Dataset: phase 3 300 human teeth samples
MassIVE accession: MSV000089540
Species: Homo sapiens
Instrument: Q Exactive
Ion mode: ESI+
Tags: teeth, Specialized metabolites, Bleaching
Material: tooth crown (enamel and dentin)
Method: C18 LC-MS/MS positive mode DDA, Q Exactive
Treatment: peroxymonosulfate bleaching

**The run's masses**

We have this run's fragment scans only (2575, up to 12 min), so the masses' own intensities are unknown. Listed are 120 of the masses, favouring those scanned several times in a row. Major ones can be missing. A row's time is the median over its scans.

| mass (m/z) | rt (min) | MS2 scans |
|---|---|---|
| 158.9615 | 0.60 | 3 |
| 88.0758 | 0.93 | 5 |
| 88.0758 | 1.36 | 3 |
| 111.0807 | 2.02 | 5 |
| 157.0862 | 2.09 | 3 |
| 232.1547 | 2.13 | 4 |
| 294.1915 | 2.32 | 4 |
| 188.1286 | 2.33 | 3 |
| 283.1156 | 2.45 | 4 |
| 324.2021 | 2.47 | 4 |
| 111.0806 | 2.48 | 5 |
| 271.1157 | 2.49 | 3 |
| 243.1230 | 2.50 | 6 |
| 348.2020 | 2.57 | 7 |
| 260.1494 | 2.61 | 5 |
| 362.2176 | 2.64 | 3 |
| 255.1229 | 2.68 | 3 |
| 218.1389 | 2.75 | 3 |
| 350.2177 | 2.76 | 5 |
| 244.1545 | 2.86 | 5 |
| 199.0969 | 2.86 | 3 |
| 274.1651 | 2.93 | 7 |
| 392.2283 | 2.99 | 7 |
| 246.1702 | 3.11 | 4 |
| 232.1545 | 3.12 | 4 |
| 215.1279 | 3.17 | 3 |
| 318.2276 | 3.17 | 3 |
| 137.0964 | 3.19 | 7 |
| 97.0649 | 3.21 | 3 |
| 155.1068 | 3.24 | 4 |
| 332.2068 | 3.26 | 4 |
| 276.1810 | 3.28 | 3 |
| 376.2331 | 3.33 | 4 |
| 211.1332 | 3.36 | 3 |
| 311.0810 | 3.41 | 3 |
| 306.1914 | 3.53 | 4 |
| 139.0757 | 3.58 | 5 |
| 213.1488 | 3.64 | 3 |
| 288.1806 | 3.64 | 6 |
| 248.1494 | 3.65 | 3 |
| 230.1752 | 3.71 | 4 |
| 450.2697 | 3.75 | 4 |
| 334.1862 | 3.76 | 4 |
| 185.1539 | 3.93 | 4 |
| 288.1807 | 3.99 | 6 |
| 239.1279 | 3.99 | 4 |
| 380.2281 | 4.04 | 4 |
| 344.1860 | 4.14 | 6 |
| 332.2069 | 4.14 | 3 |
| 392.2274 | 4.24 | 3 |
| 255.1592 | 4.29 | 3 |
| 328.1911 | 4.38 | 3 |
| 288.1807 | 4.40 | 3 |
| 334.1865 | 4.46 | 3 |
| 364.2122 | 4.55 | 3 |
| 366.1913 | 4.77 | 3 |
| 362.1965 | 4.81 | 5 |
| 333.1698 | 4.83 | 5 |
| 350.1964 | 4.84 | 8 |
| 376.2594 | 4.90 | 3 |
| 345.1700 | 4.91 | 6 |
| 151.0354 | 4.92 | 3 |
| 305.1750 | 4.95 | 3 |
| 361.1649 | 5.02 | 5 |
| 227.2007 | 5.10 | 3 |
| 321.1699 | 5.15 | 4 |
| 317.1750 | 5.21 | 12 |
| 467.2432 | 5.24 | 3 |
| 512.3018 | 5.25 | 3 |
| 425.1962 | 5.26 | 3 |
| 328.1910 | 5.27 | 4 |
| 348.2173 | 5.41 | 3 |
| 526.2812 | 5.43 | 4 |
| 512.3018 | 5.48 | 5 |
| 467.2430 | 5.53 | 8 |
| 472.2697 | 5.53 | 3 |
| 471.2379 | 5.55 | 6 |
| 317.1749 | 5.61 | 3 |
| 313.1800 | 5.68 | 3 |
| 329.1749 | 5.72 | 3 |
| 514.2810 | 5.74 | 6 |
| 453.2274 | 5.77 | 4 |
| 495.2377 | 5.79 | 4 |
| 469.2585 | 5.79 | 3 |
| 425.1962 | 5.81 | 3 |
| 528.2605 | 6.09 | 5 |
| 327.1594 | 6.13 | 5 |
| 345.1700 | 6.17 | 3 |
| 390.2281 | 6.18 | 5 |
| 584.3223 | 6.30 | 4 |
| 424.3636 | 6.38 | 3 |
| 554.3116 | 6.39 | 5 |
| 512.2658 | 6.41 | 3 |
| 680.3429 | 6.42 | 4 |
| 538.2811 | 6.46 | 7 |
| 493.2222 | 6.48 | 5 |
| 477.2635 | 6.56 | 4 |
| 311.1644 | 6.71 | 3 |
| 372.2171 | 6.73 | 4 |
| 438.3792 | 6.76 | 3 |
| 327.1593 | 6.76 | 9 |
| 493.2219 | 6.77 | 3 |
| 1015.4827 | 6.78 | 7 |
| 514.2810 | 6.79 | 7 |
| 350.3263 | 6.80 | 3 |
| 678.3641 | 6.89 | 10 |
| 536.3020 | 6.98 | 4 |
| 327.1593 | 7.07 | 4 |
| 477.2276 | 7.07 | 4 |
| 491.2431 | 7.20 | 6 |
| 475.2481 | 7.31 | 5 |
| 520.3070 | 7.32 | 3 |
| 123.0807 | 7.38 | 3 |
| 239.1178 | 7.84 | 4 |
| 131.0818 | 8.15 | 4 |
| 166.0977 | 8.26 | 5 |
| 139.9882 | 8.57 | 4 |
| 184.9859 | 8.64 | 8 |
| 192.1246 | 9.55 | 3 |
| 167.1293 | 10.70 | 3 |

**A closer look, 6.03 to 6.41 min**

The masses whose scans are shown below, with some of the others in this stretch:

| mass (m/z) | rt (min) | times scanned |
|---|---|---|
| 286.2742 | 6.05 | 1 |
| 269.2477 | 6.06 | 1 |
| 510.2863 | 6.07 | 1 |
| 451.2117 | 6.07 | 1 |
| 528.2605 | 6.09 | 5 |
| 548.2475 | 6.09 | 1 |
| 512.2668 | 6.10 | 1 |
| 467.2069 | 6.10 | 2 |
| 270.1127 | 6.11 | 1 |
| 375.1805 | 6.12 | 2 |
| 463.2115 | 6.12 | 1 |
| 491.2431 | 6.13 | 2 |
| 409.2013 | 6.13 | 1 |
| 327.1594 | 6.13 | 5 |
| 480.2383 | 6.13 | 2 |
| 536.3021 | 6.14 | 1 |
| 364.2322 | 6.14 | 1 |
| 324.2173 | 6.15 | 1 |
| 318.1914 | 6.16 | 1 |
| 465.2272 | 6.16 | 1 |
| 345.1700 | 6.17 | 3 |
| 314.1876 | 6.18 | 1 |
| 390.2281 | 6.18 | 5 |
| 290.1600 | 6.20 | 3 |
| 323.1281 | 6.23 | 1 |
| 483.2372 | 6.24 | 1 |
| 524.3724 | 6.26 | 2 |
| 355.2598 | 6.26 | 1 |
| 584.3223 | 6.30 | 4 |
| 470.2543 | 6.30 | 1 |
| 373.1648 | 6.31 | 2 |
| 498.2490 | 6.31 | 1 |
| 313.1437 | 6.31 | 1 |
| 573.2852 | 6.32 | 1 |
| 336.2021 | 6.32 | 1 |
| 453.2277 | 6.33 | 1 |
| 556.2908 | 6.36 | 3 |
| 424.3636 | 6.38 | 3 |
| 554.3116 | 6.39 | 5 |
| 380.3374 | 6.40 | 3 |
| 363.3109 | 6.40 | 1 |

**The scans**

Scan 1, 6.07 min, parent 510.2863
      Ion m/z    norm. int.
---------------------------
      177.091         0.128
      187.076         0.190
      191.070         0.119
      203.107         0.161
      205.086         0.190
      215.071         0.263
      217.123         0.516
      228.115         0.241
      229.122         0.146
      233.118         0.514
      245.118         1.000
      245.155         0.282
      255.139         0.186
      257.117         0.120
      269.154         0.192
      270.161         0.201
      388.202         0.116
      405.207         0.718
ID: Formula candidates: C30H40NO6+, score 0.75. Under C30H40NO6+: peaks explained: 405.207 C26H29O4+, 269.154 C18H21O2+, 257.117 C16H17O3+, 255.139 C17H19O2+, 245.155 C16H21O2+, 245.118 C15H17O3+, 233.118 C14H17O3+, 229.122 C15H17O2+, 217.123 C14H17O2+, 215.071 C13H11O3+, 205.086 C12H13O3+, 203.107 C13H15O2+, 191.070 C11H11O3+, 187.076 C12H11O2+, 177.091 C11H13O2+. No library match.

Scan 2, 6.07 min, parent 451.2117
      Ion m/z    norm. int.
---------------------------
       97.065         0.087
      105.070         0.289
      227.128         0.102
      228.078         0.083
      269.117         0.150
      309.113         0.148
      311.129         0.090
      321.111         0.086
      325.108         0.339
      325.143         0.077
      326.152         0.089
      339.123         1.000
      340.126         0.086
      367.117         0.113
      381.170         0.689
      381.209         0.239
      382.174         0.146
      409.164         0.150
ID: Best ion formula, uncertain: C27H31O6+.
Annotated peaks:
m/z 97.065 C6H9O+
m/z 105.070 C8H9+
m/z 227.128 C12H19O4+
m/z 269.117 C17H17O3+
m/z 309.113 C19H17O4+
m/z 311.129 C19H19O4+
m/z 325.108 C19H17O5+
m/z 325.143 C20H21O4+
m/z 339.123 C20H19O5+
m/z 367.117 C21H19O6+
m/z 381.170 C23H25O5+
m/z 409.164 C24H25O6+

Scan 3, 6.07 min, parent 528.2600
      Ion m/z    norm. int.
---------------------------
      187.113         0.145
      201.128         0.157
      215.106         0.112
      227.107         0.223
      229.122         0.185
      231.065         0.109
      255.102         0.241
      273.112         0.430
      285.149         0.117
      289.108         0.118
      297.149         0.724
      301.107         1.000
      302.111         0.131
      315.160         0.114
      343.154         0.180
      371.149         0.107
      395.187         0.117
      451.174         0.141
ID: Best ion formula, uncertain: C29H38NO8+. This scan alone may not settle the call.
Annotated peaks:
m/z 187.113 C13H15O+
m/z 201.128 C14H17O+
m/z 215.106 C14H15O2+
m/z 227.107 C15H15O2+
m/z 229.122 C15H17O2+
m/z 231.065 C13H11O4+
m/z 255.102 C16H15O3+
m/z 273.112 C16H17O4+
m/z 285.149 C18H21O3+
m/z 289.108 C16H17O5+
m/z 297.149 C19H21O3+
m/z 301.107 C17H17O5+
m/z 315.160 C19H23O4+
m/z 343.154 C20H23O5+
m/z 371.149 C21H23O6+
m/z 395.187 C24H27O5+

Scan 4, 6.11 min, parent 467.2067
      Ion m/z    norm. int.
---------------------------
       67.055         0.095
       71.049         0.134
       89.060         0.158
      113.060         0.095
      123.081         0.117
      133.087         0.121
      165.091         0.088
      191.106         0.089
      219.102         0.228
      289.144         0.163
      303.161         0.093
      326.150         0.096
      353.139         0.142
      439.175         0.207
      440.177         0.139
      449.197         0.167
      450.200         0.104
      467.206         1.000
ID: Best ion formula, uncertain: C27H31O7+.
Annotated peaks:
m/z 67.055 C5H7+
m/z 71.049 C4H7O+
m/z 113.060 C6H9O2+
m/z 165.091 C10H13O2+
m/z 191.106 C12H15O2+
m/z 219.102 C13H15O3+
m/z 289.144 C17H21O4+
m/z 303.161 C18H23O4+
m/z 353.139 C21H21O5+
m/z 439.175 C25H27O7+
m/z 449.197 C27H29O6+
m/z 467.206 C27H31O7+ (precursor)

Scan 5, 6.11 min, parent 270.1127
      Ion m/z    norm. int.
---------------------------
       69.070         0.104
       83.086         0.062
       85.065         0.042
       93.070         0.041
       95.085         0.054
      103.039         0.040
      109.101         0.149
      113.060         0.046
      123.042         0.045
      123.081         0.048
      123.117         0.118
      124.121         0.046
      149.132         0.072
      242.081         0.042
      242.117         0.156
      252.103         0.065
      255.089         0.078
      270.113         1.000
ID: C16H16NO3+; most likely C16H15NO3 as [M+H]+. No structure assigned.
Annotated peaks:
m/z 69.070 C5H9+
m/z 83.086 C6H11+
m/z 85.065 C5H9O+
m/z 93.070 C7H9+
m/z 95.085 C7H11+
m/z 103.039 C4H7O3+
m/z 113.060 C6H9O2+
m/z 242.081 C14H12NO3+
m/z 242.117 C15H16NO2+
m/z 252.103 C16H14NO2+
m/z 255.089 C15H13NO3+•
m/z 270.113 C16H16NO3+ (precursor)

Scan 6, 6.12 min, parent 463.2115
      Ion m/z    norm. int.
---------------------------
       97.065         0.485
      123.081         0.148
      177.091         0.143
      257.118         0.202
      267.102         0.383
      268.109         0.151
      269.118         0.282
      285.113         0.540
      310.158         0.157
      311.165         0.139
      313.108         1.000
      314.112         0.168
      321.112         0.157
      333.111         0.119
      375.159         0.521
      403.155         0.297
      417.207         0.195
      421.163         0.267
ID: Best ion formula, uncertain: C28H31O6+.
Annotated peaks:
m/z 97.065 C6H9O+
m/z 177.091 C11H13O2+
m/z 257.118 C16H17O3+
m/z 267.102 C17H15O3+
m/z 268.109 C17H16O3+•
m/z 269.118 C17H17O3+
m/z 285.113 C17H17O4+
m/z 310.158 C20H22O3+•
m/z 311.165 C20H23O3+
m/z 313.108 C18H17O5+
m/z 321.112 C20H17O4+
m/z 375.159 C24H23O4+
m/z 403.155 C25H23O5+
m/z 417.207 C27H29O4+

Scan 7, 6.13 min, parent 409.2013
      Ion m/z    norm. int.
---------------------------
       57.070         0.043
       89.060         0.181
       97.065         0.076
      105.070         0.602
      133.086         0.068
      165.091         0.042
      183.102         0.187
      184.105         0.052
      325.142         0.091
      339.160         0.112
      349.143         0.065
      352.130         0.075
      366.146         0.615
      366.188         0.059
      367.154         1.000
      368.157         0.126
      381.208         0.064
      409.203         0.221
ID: Best ion formula, uncertain: C25H29O5+.
Annotated peaks:
m/z 57.070 C4H9+
m/z 97.065 C6H9O+
m/z 105.070 C8H9+
m/z 165.091 C10H13O2+
m/z 183.102 C10H15O3+
m/z 339.160 C21H23O4+
m/z 366.146 C22H22O5+•
m/z 367.154 C22H23O5+
m/z 381.208 C24H29O4+
m/z 409.203 C25H29O5+ (precursor)

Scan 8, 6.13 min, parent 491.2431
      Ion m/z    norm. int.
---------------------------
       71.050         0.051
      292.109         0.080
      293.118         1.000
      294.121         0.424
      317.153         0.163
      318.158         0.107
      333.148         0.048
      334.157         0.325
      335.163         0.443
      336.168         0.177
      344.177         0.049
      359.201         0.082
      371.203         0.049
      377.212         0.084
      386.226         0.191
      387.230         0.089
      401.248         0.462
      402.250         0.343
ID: Best ion formula, uncertain: C30H35O6+.
Annotated peaks:
m/z 71.050 C4H7O+
m/z 293.118 C19H17O3+
m/z 317.153 C22H21O2+
m/z 333.148 C22H21O3+
m/z 334.157 C22H22O3+•
m/z 359.201 C25H27O2+
m/z 377.212 C25H29O3+
m/z 386.226 C27H30O2+•
m/z 401.248 C28H33O2+

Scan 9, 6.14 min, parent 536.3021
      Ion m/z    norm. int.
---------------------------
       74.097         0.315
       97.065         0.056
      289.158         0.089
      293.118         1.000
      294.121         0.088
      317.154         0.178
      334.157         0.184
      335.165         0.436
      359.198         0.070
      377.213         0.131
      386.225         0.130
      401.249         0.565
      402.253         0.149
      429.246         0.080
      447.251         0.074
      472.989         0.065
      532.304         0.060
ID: Fragments with one fitting formula: 97.065 C6H9O+, 74.097 C4H12N+. No confident formula. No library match.

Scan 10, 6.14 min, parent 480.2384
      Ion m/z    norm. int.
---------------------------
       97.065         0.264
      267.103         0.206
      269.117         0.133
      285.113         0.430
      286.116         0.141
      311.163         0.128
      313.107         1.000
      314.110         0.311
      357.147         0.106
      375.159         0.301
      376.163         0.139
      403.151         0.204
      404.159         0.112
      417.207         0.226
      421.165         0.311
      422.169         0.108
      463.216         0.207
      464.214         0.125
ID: C28H34NO6+; most likely C28H30O6 as [M+NH4]+. No structure assigned.
Annotated peaks:
m/z 97.065 C6H9O+
m/z 267.103 C17H15O3+
m/z 269.117 C17H17O3+
m/z 285.113 C17H17O4+
m/z 313.107 C18H17O5+
m/z 375.159 C24H23O4+
m/z 417.207 C27H29O4+
m/z 421.165 C25H25O6+

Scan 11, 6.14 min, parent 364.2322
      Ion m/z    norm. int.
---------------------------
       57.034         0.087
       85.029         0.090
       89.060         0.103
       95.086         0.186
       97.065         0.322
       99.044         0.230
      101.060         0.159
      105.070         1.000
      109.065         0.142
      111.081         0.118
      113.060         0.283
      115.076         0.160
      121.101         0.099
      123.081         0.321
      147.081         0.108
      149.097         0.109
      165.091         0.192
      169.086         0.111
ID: Best ion formula, uncertain: C17H34NO7+.
Annotated peaks:
m/z 57.034 C3H5O+
m/z 85.029 C4H5O2+
m/z 89.060 C4H9O2+
m/z 95.086 C7H11+
m/z 97.065 C6H9O+
m/z 99.044 C5H7O2+
m/z 101.060 C5H9O2+
m/z 105.070 C8H9+
m/z 109.065 C7H9O+
m/z 111.081 C7H11O+
m/z 113.060 C6H9O2+
m/z 115.076 C6H11O2+
m/z 121.101 C9H13+
m/z 147.081 C10H11O+
m/z 149.097 C10H13O+
m/z 165.091 C10H13O2+
m/z 169.086 C9H13O3+

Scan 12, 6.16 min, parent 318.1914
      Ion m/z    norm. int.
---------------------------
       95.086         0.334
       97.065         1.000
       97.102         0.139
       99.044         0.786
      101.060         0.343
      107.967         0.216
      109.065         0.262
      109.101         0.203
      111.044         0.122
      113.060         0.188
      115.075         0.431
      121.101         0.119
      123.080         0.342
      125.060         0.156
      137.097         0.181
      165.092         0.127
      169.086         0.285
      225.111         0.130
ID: C15H28NO6+; most likely C15H24O6 as [M+NH4]+. No structure assigned.
Annotated peaks:
m/z 95.086 C7H11+
m/z 97.065 C6H9O+
m/z 97.102 C7H13+
m/z 99.044 C5H7O2+
m/z 101.060 C5H9O2+
m/z 109.065 C7H9O+
m/z 109.101 C8H13+
m/z 111.044 C6H7O2+
m/z 113.060 C6H9O2+
m/z 115.075 C6H11O2+
m/z 121.101 C9H13+
m/z 125.060 C7H9O2+
m/z 137.097 C9H13O+
m/z 165.092 C10H13O2+
m/z 169.086 C9H13O3+
Structure candidates for C15H24O6 [M+NH4]+, most likely first:
CC=COC1C(C2COC(C)(C)O2)OC2OC(C)(C)OC21 0.11
something else 0.89

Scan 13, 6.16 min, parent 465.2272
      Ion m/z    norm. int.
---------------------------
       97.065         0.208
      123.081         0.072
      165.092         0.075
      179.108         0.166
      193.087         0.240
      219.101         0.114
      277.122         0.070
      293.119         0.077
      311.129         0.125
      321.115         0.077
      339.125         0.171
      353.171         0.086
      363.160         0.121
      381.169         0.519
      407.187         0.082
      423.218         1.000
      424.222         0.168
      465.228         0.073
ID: Best ion formula, uncertain: C28H33O6+.
Annotated peaks:
m/z 97.065 C6H9O+
m/z 165.092 C10H13O2+
m/z 179.108 C11H15O2+
m/z 193.087 C11H13O3+
m/z 219.101 C13H15O3+
m/z 277.122 C19H17O2+
m/z 293.119 C19H17O3+
m/z 311.129 C19H19O4+
m/z 363.160 C23H23O4+
m/z 407.187 C25H27O5+
m/z 423.218 C26H31O5+
m/z 465.228 C28H33O6+ (precursor)
Structure candidates for C28H32O6 [M+H]+, most likely first:
COc1c(CC=C(C)C)cc(C2CC(=O)c3c(O)cc(OC(C)=O)cc3O2)cc1CC=C(C)C 0.29
something else 0.71

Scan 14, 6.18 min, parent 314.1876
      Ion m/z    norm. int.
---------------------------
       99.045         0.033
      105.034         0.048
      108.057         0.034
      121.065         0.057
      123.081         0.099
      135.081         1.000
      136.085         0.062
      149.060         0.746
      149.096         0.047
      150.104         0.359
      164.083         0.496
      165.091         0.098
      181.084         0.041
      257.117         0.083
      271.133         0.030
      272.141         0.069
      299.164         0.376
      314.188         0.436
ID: Fragments with one fitting formula: 135.081 C9H11O+, 121.065 C8H9O+. Formula candidates: C18H24N3O2+, score 0.12. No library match.

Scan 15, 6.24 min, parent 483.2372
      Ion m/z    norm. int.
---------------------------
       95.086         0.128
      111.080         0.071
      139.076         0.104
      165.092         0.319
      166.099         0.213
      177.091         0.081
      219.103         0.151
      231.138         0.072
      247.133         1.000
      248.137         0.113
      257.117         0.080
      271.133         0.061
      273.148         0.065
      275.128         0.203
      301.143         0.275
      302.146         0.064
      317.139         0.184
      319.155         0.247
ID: Fragments with one fitting formula: 165.092 C10H13O2+, 139.076 C8H11O2+, 111.080 C7H11O+, 95.086 C7H11+. No confident formula. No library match.

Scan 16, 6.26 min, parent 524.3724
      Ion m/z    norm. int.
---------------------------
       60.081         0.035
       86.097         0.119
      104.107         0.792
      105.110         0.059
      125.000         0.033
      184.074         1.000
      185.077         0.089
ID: [M+H]+ of LPC 18:0, C26H54NO7P; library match, given at the level the spectrum supports. Branching and the place of the chain on the backbone are not determined. Class: lysophosphatidylcholine.
Annotated peaks:
m/z 86.097 C5H12N+
m/z 104.107 C5H14NO+
m/z 125.000 C2H6O4P+
m/z 184.074 C5H15NO4P+

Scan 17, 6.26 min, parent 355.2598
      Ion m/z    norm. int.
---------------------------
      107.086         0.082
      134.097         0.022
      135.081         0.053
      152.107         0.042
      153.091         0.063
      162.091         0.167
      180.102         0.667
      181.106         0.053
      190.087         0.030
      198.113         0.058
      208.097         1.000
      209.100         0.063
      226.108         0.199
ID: C19H35N2O4+; most likely C19H31NO4 as [M+NH4]+. No structure assigned.
Annotated peaks:
m/z 107.086 C8H11+
m/z 135.081 C9H11O+
m/z 152.107 C9H14NO+
m/z 153.091 C9H13O2+
m/z 162.091 C10H12NO+
m/z 180.102 C10H14NO2+
m/z 198.113 C10H16NO3+
m/z 226.108 C11H16NO4+

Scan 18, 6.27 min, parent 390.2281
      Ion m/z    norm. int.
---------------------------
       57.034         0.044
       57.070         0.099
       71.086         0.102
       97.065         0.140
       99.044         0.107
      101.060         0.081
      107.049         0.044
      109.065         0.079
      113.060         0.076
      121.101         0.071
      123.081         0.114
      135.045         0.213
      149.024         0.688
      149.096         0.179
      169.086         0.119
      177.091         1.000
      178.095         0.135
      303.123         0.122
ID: Best ion formula, uncertain: C22H32NO5+.
Annotated peaks:
m/z 57.034 C3H5O+
m/z 57.070 C4H9+
m/z 71.086 C5H11+
m/z 97.065 C6H9O+
m/z 99.044 C5H7O2+
m/z 101.060 C5H9O2+
m/z 107.049 C7H7O+
m/z 109.065 C7H9O+
m/z 113.060 C6H9O2+
m/z 121.101 C9H13+
m/z 135.045 C8H7O2+
m/z 149.024 C8H5O3+
m/z 149.096 C10H13O+
m/z 169.086 C9H13O3+
m/z 177.091 C11H13O2+
m/z 303.123 C17H19O5+
Structure candidates for C22H28O5 [M+NH4]+, most likely first:
Pyrethrin II, C=CC=CCC1=C(C)C(OC(=O)C2C(C=C(C)C(=O)OC)C2(C)C)CC1=O 0.14
something else 0.86

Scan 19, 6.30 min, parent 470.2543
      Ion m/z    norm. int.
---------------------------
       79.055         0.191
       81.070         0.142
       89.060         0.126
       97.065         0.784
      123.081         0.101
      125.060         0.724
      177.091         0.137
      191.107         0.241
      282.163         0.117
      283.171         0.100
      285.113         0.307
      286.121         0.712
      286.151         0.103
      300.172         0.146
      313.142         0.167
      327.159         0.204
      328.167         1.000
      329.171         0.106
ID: C27H36NO6+; most likely C27H32O6 as [M+NH4]+. No structure assigned.
Annotated peaks:
m/z 79.055 C6H7+
m/z 81.070 C6H9+
m/z 97.065 C6H9O+
m/z 125.060 C7H9O2+
m/z 177.091 C11H13O2+
m/z 191.107 C12H15O2+
m/z 282.163 C19H22O2+•
m/z 285.113 C17H17O4+
m/z 286.121 C17H18O4+•
m/z 300.172 C19H24O3+•
m/z 327.159 C20H23O4+
m/z 328.167 C20H24O4+•

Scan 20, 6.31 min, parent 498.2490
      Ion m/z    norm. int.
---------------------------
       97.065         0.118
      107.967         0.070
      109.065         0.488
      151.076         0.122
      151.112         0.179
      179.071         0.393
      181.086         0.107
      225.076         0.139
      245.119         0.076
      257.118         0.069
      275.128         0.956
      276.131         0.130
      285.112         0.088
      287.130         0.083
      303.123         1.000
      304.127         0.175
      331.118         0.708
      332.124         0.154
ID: Fragments with one fitting formula: 151.112 C10H15O+, 109.065 C7H9O+, 97.065 C6H9O+. No confident formula. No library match.

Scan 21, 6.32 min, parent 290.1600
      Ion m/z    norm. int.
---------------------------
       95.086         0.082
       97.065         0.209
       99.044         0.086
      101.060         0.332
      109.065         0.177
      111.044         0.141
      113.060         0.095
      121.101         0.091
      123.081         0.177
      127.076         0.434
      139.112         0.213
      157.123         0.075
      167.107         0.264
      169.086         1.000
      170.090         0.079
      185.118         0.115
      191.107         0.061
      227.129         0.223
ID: C13H24NO6+; most likely C13H20O6 as [M+NH4]+. No structure assigned.
Annotated peaks:
m/z 95.086 C7H11+
m/z 97.065 C6H9O+
m/z 99.044 C5H7O2+
m/z 101.060 C5H9O2+
m/z 109.065 C7H9O+
m/z 111.044 C6H7O2+
m/z 113.060 C6H9O2+
m/z 121.101 C9H13+
m/z 127.076 C7H11O2+
m/z 139.112 C9H15O+
m/z 157.123 C9H17O2+
m/z 167.107 C10H15O2+
m/z 169.086 C9H13O3+
m/z 185.118 C10H17O3+
m/z 191.107 C12H15O2+
m/z 227.129 C12H19O4+
Structure candidates for C13H20O6 [M+NH4]+, most likely first:
6,8-dioxotridecanedioic acid, O=C(O)CCCCC(=O)CC(=O)CCCCC(=O)O 0.05
CCC1CC(=O)OC(C)CC(=O)OC(C)CC(=O)O1 0.03
CC(C)(CC(=O)CC(=O)CC(C)(C)C(=O)O)C(=O)O (in silico) 0.03
something else 0.89

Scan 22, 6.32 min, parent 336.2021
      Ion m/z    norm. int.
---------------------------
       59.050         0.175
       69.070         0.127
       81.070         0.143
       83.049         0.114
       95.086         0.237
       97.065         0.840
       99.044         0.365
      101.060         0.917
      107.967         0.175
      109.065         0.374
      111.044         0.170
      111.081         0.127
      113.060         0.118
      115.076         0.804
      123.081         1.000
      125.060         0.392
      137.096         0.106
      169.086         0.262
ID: C15H30NO7+; most likely C15H26O7 as [M+NH4]+. No structure assigned.
Annotated peaks:
m/z 59.050 C3H7O+
m/z 69.070 C5H9+
m/z 81.070 C6H9+
m/z 83.049 C5H7O+
m/z 95.086 C7H11+
m/z 97.065 C6H9O+
m/z 99.044 C5H7O2+
m/z 101.060 C5H9O2+
m/z 109.065 C7H9O+
m/z 111.044 C6H7O2+
m/z 111.081 C7H11O+
m/z 113.060 C6H9O2+
m/z 115.076 C6H11O2+
m/z 125.060 C7H9O2+
m/z 137.096 C9H13O+
m/z 169.086 C9H13O3+

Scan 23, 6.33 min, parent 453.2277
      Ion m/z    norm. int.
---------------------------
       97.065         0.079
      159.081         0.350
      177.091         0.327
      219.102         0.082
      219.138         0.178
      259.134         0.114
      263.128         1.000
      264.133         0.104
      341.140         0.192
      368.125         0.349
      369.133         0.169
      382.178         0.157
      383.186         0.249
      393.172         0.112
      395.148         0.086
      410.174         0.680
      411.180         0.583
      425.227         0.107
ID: The ion is C27H33O6+. This ion alone may not settle the call.
Annotated peaks:
m/z 97.065 C6H9O+
m/z 159.081 C11H11O+
m/z 177.091 C11H13O2+
m/z 219.102 C13H15O3+
m/z 219.138 C14H19O2+
m/z 259.134 C16H19O3+
m/z 263.128 C15H19O4+
m/z 341.140 C20H21O5+
m/z 368.125 C21H20O6+•
m/z 369.133 C21H21O6+
m/z 382.178 C23H26O5+•
m/z 383.186 C23H27O5+
m/z 393.172 C24H25O5+
m/z 410.174 C24H26O6+•
m/z 411.180 C24H27O6+

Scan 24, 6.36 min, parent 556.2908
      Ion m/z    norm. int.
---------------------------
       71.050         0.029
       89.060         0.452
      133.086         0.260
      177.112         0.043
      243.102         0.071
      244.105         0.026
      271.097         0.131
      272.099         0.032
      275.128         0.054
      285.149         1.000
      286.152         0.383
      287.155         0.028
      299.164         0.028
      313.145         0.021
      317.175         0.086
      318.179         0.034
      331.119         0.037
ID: Fragments with one fitting formula: 133.086 C6H13O3+, 89.060 C4H9O2+. Commonly read as 133.086 (polyethylene glycol unit), 89.060 (polyethylene glycol unit), though other structures fit. No confident formula. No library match.

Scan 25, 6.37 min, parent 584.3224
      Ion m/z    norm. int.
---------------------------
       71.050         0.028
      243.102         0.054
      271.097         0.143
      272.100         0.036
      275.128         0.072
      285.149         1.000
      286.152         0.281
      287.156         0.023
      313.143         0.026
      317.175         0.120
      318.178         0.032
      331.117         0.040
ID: Best ion formula, uncertain: C33H46NO8+.
Annotated peaks:
m/z 243.102 C15H15O3+
m/z 271.097 C16H15O4+
m/z 275.128 C16H19O4+
m/z 285.149 C18H21O3+
m/z 317.175 C19H25O4+

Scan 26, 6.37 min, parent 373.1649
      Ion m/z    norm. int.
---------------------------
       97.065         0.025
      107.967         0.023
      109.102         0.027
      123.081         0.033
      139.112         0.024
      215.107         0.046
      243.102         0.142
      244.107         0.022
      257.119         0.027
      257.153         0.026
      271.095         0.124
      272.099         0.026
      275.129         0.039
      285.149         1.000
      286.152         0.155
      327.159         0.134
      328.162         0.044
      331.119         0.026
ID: Best ion formula, uncertain: C21H25O6+.
Annotated peaks:
m/z 215.107 C14H15O2+
m/z 243.102 C15H15O3+
m/z 285.149 C18H21O3+
m/z 327.159 C20H23O4+

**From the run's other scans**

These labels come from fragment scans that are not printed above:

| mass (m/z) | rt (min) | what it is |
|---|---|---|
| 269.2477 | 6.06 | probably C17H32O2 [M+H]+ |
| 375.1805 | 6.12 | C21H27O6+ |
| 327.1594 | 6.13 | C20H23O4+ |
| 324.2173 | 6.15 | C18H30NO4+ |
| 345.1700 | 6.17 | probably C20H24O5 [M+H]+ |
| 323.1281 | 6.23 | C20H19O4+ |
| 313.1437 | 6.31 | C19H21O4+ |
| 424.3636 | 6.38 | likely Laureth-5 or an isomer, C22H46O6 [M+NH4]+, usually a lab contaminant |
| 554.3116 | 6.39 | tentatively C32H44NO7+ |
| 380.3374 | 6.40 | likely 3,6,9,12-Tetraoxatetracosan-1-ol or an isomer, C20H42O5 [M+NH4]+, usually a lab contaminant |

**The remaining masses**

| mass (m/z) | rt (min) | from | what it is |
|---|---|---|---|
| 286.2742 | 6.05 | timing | probably [M+NH4]+ of the molecule that gives 269.2477 (C17H32O2) |
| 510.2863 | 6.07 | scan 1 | no label |
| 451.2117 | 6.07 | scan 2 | tentatively C27H31O6+ |
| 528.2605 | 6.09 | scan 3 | tentatively C29H38NO8+ |
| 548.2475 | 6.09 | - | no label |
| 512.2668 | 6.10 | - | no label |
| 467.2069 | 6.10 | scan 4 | tentatively C27H31O7+ |
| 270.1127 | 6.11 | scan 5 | probably C16H15NO3 [M+H]+ |
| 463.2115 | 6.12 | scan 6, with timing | probably [M+H]+ of the molecule that gives 480.2383 (C28H30O6) |
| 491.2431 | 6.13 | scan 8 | tentatively C30H35O6+ |
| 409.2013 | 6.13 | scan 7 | tentatively C25H29O5+ |
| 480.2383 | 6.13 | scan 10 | probably C28H30O6 [M+NH4]+ |
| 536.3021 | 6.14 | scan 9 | no label |
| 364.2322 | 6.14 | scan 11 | tentatively C17H34NO7+ |
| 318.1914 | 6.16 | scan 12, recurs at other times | probably C15H24O6 [M+NH4]+ (perhaps background, or a peak's tail) |
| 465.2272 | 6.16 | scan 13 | tentatively C28H33O6+ |
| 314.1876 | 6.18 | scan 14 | no label |
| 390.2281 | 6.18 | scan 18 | tentatively C22H32NO5+ |
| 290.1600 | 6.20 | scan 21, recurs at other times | probably C13H20O6 [M+NH4]+ (perhaps background, or a peak's tail) |
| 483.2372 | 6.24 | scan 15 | no label |
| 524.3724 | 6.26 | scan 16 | putatively LPC 18:0, C26H54NO7P [M+H]+ |
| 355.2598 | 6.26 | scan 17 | probably C19H31NO4 [M+NH4]+ |
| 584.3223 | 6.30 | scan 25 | tentatively C33H46NO8+ |
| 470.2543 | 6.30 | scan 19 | probably C27H32O6 [M+NH4]+ |
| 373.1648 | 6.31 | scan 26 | tentatively C21H25O6+ |
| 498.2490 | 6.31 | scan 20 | no label |
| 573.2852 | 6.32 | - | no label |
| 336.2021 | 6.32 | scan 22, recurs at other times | probably C15H26O7 [M+NH4]+ (perhaps background, or a peak's tail) |
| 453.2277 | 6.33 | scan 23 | probably C27H33O6+ |
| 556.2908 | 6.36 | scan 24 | no label |
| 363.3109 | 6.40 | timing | probably [M+H]+ of the molecule that gives 380.3374 (likely 3,6,9,12-Tetraoxatetracosan-1-ol or an isomer), usually a lab contaminant |

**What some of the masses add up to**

- At 6.06 min, 2 masses probably come from one molecule, C17H32O2: 269.2477 [M+H]+ and 286.2742 [M+NH4]+.
- At 6.13 min, 2 masses probably come from one molecule, C28H30O6: 480.2383 [M+NH4]+ and 463.2115 [M+H]+.
- At 6.40 min, 2 masses probably come from one molecule, likely 3,6,9,12-Tetraoxatetracosan-1-ol or an isomer (C20H42O5), usually a lab contaminant: 380.3374 [M+NH4]+ and 363.3109 [M+H]+.